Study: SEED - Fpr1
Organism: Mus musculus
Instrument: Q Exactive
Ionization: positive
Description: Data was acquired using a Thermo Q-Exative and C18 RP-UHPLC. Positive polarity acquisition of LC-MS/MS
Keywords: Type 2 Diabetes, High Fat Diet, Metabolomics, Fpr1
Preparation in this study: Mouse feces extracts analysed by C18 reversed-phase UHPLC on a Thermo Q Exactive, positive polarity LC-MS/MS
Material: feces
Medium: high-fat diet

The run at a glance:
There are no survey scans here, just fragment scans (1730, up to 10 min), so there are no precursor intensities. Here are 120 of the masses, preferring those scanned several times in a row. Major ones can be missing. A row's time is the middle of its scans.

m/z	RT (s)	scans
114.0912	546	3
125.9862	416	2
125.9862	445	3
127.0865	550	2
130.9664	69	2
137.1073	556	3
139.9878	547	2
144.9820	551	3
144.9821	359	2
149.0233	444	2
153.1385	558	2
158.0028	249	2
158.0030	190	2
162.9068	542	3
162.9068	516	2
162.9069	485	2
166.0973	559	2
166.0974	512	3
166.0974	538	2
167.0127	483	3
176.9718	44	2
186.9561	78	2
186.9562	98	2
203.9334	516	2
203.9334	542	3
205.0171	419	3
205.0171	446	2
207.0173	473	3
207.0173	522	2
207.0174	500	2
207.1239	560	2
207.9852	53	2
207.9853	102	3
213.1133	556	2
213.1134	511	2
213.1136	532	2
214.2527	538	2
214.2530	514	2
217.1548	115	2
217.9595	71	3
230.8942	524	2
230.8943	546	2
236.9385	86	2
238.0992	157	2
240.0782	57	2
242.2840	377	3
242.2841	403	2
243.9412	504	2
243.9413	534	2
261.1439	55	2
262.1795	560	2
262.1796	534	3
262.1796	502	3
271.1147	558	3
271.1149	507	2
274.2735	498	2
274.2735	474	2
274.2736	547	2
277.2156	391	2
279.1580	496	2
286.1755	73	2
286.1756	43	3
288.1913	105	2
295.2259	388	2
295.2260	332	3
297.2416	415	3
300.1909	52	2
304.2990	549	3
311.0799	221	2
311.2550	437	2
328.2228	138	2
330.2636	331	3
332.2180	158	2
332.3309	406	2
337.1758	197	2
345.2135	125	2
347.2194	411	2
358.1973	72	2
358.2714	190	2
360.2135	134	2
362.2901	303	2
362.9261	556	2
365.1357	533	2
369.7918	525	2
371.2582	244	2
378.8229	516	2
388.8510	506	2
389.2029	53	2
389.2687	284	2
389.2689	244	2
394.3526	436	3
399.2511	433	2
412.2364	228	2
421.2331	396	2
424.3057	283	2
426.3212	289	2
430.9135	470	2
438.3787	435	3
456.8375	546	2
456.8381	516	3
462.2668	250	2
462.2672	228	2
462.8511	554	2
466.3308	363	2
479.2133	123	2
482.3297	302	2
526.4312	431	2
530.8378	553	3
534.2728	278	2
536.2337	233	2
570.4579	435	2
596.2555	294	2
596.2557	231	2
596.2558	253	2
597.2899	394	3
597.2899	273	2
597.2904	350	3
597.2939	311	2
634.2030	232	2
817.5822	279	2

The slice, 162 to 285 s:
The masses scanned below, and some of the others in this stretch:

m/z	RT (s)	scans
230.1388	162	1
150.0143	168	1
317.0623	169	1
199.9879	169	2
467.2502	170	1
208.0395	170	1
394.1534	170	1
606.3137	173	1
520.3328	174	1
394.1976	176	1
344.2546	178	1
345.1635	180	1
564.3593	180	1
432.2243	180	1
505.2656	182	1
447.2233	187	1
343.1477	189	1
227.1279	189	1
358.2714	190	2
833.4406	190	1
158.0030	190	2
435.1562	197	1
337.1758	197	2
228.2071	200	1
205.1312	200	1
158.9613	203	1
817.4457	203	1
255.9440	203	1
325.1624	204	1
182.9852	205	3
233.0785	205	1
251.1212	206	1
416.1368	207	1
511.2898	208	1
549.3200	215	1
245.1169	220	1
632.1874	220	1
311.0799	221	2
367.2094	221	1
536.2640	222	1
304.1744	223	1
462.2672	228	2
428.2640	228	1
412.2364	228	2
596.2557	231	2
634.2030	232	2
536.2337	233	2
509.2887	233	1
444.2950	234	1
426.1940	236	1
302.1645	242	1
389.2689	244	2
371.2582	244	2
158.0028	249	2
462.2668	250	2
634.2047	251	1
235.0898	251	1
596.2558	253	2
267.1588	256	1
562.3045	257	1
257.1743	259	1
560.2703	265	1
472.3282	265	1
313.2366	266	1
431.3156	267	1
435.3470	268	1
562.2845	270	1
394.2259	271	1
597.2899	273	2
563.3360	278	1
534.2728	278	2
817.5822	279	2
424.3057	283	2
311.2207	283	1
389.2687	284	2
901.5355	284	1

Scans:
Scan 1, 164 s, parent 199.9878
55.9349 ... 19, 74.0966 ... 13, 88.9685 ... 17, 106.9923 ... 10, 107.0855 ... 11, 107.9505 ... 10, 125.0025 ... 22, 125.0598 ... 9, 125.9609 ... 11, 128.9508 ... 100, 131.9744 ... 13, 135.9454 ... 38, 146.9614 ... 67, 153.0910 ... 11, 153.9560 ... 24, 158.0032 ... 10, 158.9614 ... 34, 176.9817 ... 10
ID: Likely inorganic or metal-containing ion.

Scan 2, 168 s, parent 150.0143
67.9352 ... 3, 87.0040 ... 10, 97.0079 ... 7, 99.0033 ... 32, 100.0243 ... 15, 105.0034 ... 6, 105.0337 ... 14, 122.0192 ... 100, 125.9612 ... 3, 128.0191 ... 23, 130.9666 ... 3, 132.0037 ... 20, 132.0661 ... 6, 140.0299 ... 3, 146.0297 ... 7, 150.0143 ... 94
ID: Precursor loses H2O to 132.0037, CO to 122.0192.

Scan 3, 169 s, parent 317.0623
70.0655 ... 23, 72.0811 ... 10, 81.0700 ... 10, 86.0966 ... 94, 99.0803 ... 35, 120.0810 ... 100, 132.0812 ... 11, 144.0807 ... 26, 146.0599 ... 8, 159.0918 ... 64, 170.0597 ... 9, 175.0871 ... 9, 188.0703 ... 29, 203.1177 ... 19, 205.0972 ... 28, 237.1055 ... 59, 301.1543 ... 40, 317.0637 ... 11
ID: Precursor loses SO3 to 237.1055. Candidate ion formulas, none certain: C12H17N2O4S2+ 0.56. The first would be C12H16N2O4S2 as [M+H]+. If C12H17N2O4S2+: fragments: 237.1055 C12H17N2OS+, 205.0972 C11H13N2O2+, 203.1177 C12H15N2O+, 188.0703 C11H10NO2+, 175.0871 C10H11N2O+, 170.0597 C11H8NO+, 159.0918 C10H11N2+, 146.0599 C9H8NO+, 144.0807 C10H10N+, 132.0812 C9H10N+, 120.0810 C8H10N+, 99.0803 C6H11O+, 86.0966 C5H12N+, 81.0700 C6H9+, 72.0811 C4H10N+, 70.0655 C4H8N+.

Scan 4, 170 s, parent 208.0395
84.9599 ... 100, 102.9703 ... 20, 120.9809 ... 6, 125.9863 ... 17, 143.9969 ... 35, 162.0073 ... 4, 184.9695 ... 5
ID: Likely calcium adduct ion: CaC7H10N3O2+.

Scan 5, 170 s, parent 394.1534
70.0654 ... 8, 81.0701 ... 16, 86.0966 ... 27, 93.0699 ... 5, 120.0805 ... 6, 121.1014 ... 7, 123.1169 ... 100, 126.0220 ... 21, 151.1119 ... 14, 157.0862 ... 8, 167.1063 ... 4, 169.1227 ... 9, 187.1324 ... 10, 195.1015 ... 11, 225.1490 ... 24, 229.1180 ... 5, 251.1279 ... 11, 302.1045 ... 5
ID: Tentative composition C16H28NO8S+.
Assigned peaks:
70.0654 = C4H8N+
81.0701 = C6H9+
86.0966 = C5H12N+
93.0699 = C7H9+
120.0805 = C8H10N+
121.1014 = C9H13+
123.1169 = C9H15+
126.0220 = C2H8NO3S+
151.1119 = C10H15O+
157.0862 = C8H13O3+
167.1063 = C10H15O2+
169.1227 = C10H17O2+
187.1324 = C10H19O3+
195.1015 = C11H15O3+
225.1490 = C13H21O3+
251.1279 = C14H19O4+
302.1045 = C13H20NO5S+ loss of C3H8O3

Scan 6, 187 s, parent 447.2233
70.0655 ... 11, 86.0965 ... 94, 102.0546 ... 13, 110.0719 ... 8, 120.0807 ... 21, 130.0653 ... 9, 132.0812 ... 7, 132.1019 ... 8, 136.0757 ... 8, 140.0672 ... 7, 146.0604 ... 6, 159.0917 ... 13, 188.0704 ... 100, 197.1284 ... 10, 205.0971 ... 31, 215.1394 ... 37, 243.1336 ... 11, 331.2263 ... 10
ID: [M+H]+ of C22H30N4O6; a weak lead is CCC(C)C(NC(=O)C(N)CCC(=O)O)C(=O)NC(Cc1c[nH]c2ccccc12)C(=O)O or something close to it. Class: Polypeptides.
Assigned peaks:
70.0655 = C4H8N+
86.0965 = C5H12N+
102.0546 = C4H8NO2+
110.0719 = C5H8N3+
120.0807 = C8H10N+
130.0653 = C9H8N+
132.0812 = C9H10N+
132.1019 = C6H14NO2+
136.0757 = C8H10NO+
146.0604 = C9H8NO+
159.0917 = C10H11N2+
188.0704 = C11H10NO2+
197.1284 = C10H17N2O2+
205.0971 = C11H13N2O2+
215.1394 = C10H19N2O3+
243.1336 = C11H19N2O4+

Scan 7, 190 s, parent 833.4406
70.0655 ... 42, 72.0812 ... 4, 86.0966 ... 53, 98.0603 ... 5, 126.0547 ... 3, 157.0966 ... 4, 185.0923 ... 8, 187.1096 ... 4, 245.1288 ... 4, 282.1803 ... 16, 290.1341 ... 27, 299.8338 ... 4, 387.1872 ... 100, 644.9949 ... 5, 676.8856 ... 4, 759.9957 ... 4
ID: Small ions: 98.0603 C5H8NO+, 86.0966 C5H12N+, 70.0655 C4H8N+.

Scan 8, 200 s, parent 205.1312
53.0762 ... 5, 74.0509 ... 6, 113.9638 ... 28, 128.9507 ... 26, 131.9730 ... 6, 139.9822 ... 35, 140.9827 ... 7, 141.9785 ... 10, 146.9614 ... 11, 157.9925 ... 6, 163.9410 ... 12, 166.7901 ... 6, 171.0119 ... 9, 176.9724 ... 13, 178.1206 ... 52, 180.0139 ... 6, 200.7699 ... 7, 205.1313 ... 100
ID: Tentative composition C10H18N2NaO+.

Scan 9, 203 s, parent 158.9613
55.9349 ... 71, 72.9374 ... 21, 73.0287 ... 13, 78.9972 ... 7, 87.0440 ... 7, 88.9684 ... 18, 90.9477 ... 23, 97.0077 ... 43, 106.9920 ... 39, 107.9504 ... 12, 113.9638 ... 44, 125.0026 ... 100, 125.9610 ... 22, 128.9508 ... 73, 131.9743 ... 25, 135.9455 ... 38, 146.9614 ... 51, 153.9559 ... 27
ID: Likely salt cluster ion.

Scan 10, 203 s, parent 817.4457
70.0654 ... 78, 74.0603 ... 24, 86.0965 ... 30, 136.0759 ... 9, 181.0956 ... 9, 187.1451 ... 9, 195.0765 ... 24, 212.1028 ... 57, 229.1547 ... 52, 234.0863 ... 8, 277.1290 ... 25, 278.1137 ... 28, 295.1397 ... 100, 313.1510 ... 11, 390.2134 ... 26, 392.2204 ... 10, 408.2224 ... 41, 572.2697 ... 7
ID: Tentative composition C39H61N8O11+.
Assigned peaks:
70.0654 = C4H8N+
74.0603 = C3H8NO+
86.0965 = C5H12N+
136.0759 = C8H10NO+
187.1451 = C9H19N2O2+
195.0765 = C9H11N2O3+
212.1028 = C9H14N3O3+
229.1547 = C11H21N2O3+
278.1137 = C13H16N3O4+
392.2204 = C21H26N7O+
408.2224 = C18H34NO9+

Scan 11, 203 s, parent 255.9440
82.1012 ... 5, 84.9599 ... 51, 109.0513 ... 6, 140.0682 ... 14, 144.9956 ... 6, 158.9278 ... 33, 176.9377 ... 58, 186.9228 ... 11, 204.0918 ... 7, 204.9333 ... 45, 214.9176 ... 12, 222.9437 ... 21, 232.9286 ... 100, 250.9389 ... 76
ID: Likely inorganic or metal-containing ion.

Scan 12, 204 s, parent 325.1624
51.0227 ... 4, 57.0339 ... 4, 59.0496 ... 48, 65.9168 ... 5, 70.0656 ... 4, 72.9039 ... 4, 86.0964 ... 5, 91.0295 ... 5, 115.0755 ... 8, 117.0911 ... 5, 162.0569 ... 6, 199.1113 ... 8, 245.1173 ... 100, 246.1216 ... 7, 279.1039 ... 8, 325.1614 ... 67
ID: Tentative composition C20H22NO3+. What was isolated is the M+1 isotope of that ion.

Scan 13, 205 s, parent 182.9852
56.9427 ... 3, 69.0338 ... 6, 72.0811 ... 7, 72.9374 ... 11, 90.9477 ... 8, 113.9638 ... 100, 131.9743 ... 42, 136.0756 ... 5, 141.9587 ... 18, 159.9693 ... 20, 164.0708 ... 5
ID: Likely inorganic or metal-containing ion.

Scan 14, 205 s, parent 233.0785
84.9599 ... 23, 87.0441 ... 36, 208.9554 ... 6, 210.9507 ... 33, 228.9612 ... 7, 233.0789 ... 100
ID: Tentative composition C11H14NaO4+.

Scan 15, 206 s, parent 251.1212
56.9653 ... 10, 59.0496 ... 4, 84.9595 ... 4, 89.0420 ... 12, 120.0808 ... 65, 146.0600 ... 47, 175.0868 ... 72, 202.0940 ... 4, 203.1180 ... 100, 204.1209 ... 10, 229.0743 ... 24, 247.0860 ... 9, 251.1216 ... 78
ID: Tentative composition C13H19N2OS+.
Assigned peaks:
59.0496 = C3H7O+
89.0420 = C4H9S+
120.0808 = C8H10N+
146.0600 = C9H8NO+
175.0868 = C10H11N2O+ loss of C3H8S
203.1180 = C12H15N2O+ loss of CH4S
251.1216 = C13H19N2OS+ precursor

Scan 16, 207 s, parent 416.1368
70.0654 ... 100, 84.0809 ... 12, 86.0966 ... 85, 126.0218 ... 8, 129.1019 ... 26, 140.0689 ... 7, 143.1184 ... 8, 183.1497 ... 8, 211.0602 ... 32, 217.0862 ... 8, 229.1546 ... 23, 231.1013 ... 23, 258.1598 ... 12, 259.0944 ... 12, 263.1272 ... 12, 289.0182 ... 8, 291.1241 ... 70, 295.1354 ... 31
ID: C18H26NO8S+; most likely C18H25NO8S as [M+H]+. No structure assigned. A better scan would help confirm this.
Ranked candidates for C18H25NO8S [M+H]+:
COC1=C(OC)C(=O)C(CC=C(C)CCC(=O)NCCS(=O)(=O)O)=C(C)C1=O (in silico), p=15%
not listed, p=85%
Assigned peaks:
70.0654 = C4H8N+
84.0809 = C5H10N+
86.0966 = C5H12N+
126.0218 = C2H8NO3S+
211.0602 = C10H11O5+
217.0862 = C13H13O3+
231.1013 = C14H15O3+
263.1272 = C15H19O4+
295.1354 = C16H23O3S+

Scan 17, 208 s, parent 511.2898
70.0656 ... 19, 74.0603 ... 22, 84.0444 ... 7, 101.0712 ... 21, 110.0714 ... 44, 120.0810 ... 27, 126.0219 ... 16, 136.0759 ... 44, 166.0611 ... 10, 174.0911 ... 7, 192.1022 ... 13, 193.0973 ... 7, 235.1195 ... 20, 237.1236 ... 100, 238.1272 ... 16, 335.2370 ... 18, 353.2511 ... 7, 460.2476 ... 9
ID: C26H40N4NaO5+; most likely C26H40N4O5 as [M+Na]+. No structure assigned. This ion alone may not settle the call.
Assigned peaks:
70.0656 = C4H8N+
74.0603 = C3H8NO+
84.0444 = C4H6NO+
101.0712 = C4H9N2O+
110.0714 = C5H8N3+
120.0810 = C8H10N+
136.0759 = C8H10NO+
166.0611 = C7H8N3O2+
174.0911 = C11H12NO+
192.1022 = C11H14NO2+
193.0973 = C10H13N2O2+
235.1195 = C11H15N4O2+
237.1236 = C12H17N2O3+
335.2370 = C24H31O+
353.2511 = C16H34N4NaO3+

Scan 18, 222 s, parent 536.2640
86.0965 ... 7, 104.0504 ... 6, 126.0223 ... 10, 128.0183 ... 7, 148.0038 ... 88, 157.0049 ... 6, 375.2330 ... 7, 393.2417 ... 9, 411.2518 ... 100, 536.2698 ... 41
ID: Likely CC(CCC(=O)NCCS(=O)(=O)O)C1CCC2C3C(O)CC4CC(=O)CCC4(C)C3CC(O)C12C or a close isomer (C26H43NO7S, [M+Na]+). Class: Steroids and steroid derivatives.
Ranked candidates for C26H43NO7S [M+Na]+:
CC(CCC(=O)NCCS(=O)(=O)O)C1CCC2C3C(O)CC4CC(=O)CCC4(C)C3CC(O)C12C, p=29%
not listed, p=71%
Assigned peaks:
86.0965 = C5H12N+
104.0504 = C7H6N+
126.0223 = C2H8NO3S+
128.0183 = CH6NO6+
375.2330 = C21H36NaO2S+
411.2518 = C24H36NaO4+
536.2698 = C26H43NNaO7S+ precursor

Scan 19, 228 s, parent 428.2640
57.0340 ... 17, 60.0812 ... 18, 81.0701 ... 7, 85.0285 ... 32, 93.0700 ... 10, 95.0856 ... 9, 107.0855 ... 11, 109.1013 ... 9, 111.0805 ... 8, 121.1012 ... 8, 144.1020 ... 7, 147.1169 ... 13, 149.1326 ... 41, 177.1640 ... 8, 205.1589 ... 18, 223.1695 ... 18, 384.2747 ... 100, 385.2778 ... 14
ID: Tentative composition C22H38NO7+. This ion alone may not settle the call.
Assigned peaks:
57.0340 = C3H5O+
60.0812 = C3H10N+
81.0701 = C6H9+
85.0285 = C4H5O2+
93.0700 = C7H9+
95.0856 = C7H11+
107.0855 = C8H11+
109.1013 = C8H13+
111.0805 = C7H11O+
121.1012 = C9H13+
144.1020 = C7H14NO2+
147.1169 = C11H15+
149.1326 = C11H17+
177.1640 = C13H21+
205.1589 = C14H21O+
223.1695 = C14H23O2+
384.2747 = C21H38NO5+ loss of CO2

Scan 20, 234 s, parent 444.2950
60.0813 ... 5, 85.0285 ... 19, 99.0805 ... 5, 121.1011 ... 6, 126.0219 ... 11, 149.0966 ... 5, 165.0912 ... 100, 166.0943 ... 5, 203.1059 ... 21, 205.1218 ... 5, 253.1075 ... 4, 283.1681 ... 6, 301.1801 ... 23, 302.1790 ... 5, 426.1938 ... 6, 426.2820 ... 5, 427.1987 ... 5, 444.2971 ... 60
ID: Tentative composition C23H42NO7+. The call may need more than this one scan.
Assigned peaks:
60.0813 = C3H10N+
85.0285 = C4H5O2+
99.0805 = C6H11O+
121.1011 = C9H13+
149.0966 = C10H13O+
165.0912 = C10H13O2+
203.1059 = C13H15O2+
205.1218 = C13H17O2+
444.2971 = C23H42NO7+ precursor

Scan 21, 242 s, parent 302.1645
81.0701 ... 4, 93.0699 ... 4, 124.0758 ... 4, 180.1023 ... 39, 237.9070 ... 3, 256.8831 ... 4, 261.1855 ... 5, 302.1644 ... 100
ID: Small ions: 124.0758 C7H10NO+, 93.0699 C7H9+, 81.0701 C6H9+.

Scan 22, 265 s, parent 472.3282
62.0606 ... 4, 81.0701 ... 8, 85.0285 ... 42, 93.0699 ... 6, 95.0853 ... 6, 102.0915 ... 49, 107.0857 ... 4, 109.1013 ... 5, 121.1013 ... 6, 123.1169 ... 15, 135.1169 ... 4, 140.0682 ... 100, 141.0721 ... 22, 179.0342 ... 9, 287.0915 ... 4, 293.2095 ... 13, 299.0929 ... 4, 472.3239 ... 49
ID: Small ions: 123.1169 C9H15+, 121.1013 C9H13+, 102.0915 C5H12NO+, 95.0853 C7H11+, 93.0699 C7H9+, 85.0285 C4H5O2+, 81.0701 C6H9+.

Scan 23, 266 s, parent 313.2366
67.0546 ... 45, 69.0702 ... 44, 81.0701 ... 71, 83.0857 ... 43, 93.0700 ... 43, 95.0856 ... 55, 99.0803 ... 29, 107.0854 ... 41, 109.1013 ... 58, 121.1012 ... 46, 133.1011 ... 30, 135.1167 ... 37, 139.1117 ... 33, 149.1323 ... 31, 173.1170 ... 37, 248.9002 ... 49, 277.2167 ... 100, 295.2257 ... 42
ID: Precursor loses H2O to 295.2257, 2 H2O to 277.2167. Small ions: 149.1323 C11H17+, 139.1117 C9H15O+, 135.1167 C10H15+, 121.1012 C9H13+, 109.1013 C8H13+, 107.0854 C8H11+, 99.0803 C6H11O+, 95.0856 C7H11+, 93.0700 C7H9+, 83.0857 C6H11+, 81.0701 C6H9+, 69.0702 C5H9+, 67.0546 C5H7+.

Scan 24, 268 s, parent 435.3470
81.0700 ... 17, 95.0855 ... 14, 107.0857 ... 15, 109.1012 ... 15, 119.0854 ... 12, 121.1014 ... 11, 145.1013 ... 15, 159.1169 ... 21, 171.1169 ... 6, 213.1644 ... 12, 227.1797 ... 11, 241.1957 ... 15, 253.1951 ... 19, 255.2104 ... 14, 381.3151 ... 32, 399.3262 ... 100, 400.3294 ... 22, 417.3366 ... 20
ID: Ion formula C27H47O4+; adduct and structure open. Class: Steroids and steroid derivatives.
Assigned peaks:
81.0700 = C6H9+
95.0855 = C7H11+
107.0857 = C8H11+
109.1012 = C8H13+
119.0854 = C9H11+
121.1014 = C9H13+
145.1013 = C11H13+
159.1169 = C12H15+
171.1169 = C13H15+
213.1644 = C16H21+
227.1797 = C17H23+
381.3151 = C27H41O+ loss of 3 H2O
399.3262 = C27H43O2+ loss of 2 H2O
417.3366 = C27H45O3+ loss of H2O

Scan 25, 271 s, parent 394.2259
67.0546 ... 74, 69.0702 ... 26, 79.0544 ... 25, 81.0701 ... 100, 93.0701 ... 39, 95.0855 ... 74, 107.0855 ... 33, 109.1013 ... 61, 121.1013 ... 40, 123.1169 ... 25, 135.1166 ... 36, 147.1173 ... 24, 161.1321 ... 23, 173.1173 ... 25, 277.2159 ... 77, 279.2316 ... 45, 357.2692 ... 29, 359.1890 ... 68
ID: C18H36NO6S+; most likely C18H32O6S as [M+NH4]+. No structure assigned. Class: Fatty Acyls.
Assigned peaks:
67.0546 = C5H7+
69.0702 = C5H9+
79.0544 = C6H7+
81.0701 = C6H9+
93.0701 = C7H9+
95.0855 = C7H11+
107.0855 = C8H11+
109.1013 = C8H13+
121.1013 = C9H13+
123.1169 = C9H15+
135.1166 = C10H15+
147.1173 = C11H15+
161.1321 = C12H17+
173.1173 = C9H17O3+
359.1890 = C18H31O5S+ loss of H2O + NH3

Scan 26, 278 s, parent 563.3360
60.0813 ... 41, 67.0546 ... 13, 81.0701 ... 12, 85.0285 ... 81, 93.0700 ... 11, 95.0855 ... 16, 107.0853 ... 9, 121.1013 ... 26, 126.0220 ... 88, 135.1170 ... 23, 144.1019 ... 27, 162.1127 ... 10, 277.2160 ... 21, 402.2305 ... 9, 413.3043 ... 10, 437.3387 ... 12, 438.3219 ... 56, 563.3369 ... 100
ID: C27H51N2O8S+; most likely C27H50N2O8S as [M+H]+. No structure assigned.
Ranked candidates for C27H50N2O8S [M+H]+:
C[N+](C)(C)CC(CC(=O)[O-])OC(=O)CCCCCCCC=CCCCCCCCC(=O)NCCS(=O)(=O)O (in silico), p=19%
not listed, p=81%
Assigned peaks:
60.0813 = C3H10N+
67.0546 = C5H7+
81.0701 = C6H9+
85.0285 = C4H5O2+
93.0700 = C7H9+
95.0855 = C7H11+
107.0853 = C8H11+
121.1013 = C9H13+
126.0220 = C2H8NO3S+
135.1170 = C10H15+
144.1019 = C7H14NO2+
162.1127 = C7H16NO3+
277.2160 = C18H29O2+
402.2305 = C20H36NO5S+
437.3387 = C25H45N2O4+
438.3219 = C25H44NO5+
563.3369 = C27H51N2O8S+ precursor

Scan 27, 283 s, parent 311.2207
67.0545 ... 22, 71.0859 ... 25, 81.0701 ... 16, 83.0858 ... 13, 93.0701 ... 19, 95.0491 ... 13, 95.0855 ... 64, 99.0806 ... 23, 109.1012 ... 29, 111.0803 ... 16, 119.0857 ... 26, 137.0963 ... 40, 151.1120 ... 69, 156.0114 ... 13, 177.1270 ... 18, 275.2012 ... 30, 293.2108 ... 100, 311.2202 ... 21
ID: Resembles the [M+H-H2O]+ spectrum of FA 18:1;O2 (m/z 297.2424); the precursor differs by +O -H2. Ion formula C18H31O4+. Treat the relationship as a lead only.
Assigned peaks:
67.0545 = C5H7+
71.0859 = C5H11+
81.0701 = C6H9+
83.0858 = C6H11+
93.0701 = C7H9+
95.0491 = C6H7O+
95.0855 = C7H11+
99.0806 = C6H11O+
109.1012 = C8H13+
111.0803 = C7H11O+
119.0857 = C9H11+
137.0963 = C9H13O+
151.1120 = C10H15O+
177.1270 = C12H17O+
275.2012 = C18H27O2+ loss of 2 H2O
293.2108 = C18H29O3+ loss of H2O
311.2202 = C18H31O4+ precursor

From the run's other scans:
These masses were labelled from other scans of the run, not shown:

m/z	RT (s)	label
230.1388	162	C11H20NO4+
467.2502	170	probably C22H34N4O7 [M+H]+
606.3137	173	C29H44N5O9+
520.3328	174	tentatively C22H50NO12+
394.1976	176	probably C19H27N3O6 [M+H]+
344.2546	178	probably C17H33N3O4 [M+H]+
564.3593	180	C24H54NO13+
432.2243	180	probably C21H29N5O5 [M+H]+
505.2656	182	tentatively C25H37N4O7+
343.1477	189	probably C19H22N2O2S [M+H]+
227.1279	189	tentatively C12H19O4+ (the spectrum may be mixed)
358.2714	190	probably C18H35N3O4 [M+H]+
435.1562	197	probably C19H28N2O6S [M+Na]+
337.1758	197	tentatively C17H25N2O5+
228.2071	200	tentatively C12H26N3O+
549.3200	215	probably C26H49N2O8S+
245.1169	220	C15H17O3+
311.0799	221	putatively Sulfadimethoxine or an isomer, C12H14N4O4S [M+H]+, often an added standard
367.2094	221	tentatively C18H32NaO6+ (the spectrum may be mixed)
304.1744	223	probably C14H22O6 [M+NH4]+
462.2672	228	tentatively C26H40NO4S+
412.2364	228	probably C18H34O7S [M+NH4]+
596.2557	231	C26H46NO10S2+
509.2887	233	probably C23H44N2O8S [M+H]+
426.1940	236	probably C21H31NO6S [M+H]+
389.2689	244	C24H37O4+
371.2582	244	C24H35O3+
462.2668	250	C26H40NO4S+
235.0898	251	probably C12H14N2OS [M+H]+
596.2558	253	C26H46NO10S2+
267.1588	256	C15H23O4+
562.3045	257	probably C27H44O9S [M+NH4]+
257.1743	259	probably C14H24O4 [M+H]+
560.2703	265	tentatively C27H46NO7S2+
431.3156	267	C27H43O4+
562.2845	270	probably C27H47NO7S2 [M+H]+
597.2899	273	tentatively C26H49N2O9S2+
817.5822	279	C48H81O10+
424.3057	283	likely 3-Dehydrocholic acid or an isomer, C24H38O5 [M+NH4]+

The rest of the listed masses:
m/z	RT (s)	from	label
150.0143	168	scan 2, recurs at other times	unlabelled (perhaps background, or a peak's tail)
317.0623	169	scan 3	unlabelled
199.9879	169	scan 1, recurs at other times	probably an inorganic or metal-containing ion (perhaps background, or a peak's tail)
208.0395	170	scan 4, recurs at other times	probably a calcium adduct ion (perhaps background, or a peak's tail)
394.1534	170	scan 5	tentatively C16H28NO8S+
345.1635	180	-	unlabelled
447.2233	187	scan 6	tentatively CCC(C)C(NC(=O)C(N)CCC(=O)O)C(=O)NC(Cc1c[nH]c2ccccc12)C(=O)O or an isomer, C22H30N4O6 [M+H]+
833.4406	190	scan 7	unlabelled
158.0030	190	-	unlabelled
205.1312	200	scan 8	tentatively C10H18N2NaO+
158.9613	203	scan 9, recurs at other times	probably a salt cluster ion (perhaps background, or a peak's tail)
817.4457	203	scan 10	tentatively C39H61N8O11+
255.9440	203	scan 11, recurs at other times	probably an inorganic or metal-containing ion (perhaps background, or a peak's tail)
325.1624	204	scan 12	perhaps an isotope peak of C20H22NO3+
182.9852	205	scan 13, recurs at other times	probably an inorganic or metal-containing ion (perhaps background, or a peak's tail)
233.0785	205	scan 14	tentatively C11H14NaO4+
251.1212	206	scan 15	tentatively C13H19N2OS+
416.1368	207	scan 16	probably C18H25NO8S [M+H]+
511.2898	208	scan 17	probably C26H40N4O5 [M+Na]+
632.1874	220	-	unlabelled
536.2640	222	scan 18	likely CC(CCC(=O)NCCS(=O)(=O)O)C1CCC2C3C(O)CC4CC(=O)CCC4(C)C3CC(O)C12C or an isomer, C26H43NO7S [M+Na]+
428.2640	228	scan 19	tentatively C22H38NO7+
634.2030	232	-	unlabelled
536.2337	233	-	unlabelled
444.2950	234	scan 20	tentatively C23H42NO7+
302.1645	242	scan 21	unlabelled
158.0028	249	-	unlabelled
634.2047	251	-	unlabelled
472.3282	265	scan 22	unlabelled
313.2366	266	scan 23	unlabelled
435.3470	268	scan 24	C27H47O4+
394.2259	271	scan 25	probably C18H32O6S [M+NH4]+
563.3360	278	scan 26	probably C27H50N2O8S [M+H]+
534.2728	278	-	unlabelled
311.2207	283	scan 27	C18H31O4+
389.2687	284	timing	probably [M+H-H2O]+ of the molecule that gives 424.3057 (likely 3-Dehydrocholic acid or an isomer)
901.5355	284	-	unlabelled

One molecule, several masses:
- At 283 s, 2 masses probably come from one molecule, likely 3-Dehydrocholic acid or an isomer (C24H38O5): 424.3057 [M+NH4]+ and 389.2687 [M+H-H2O]+.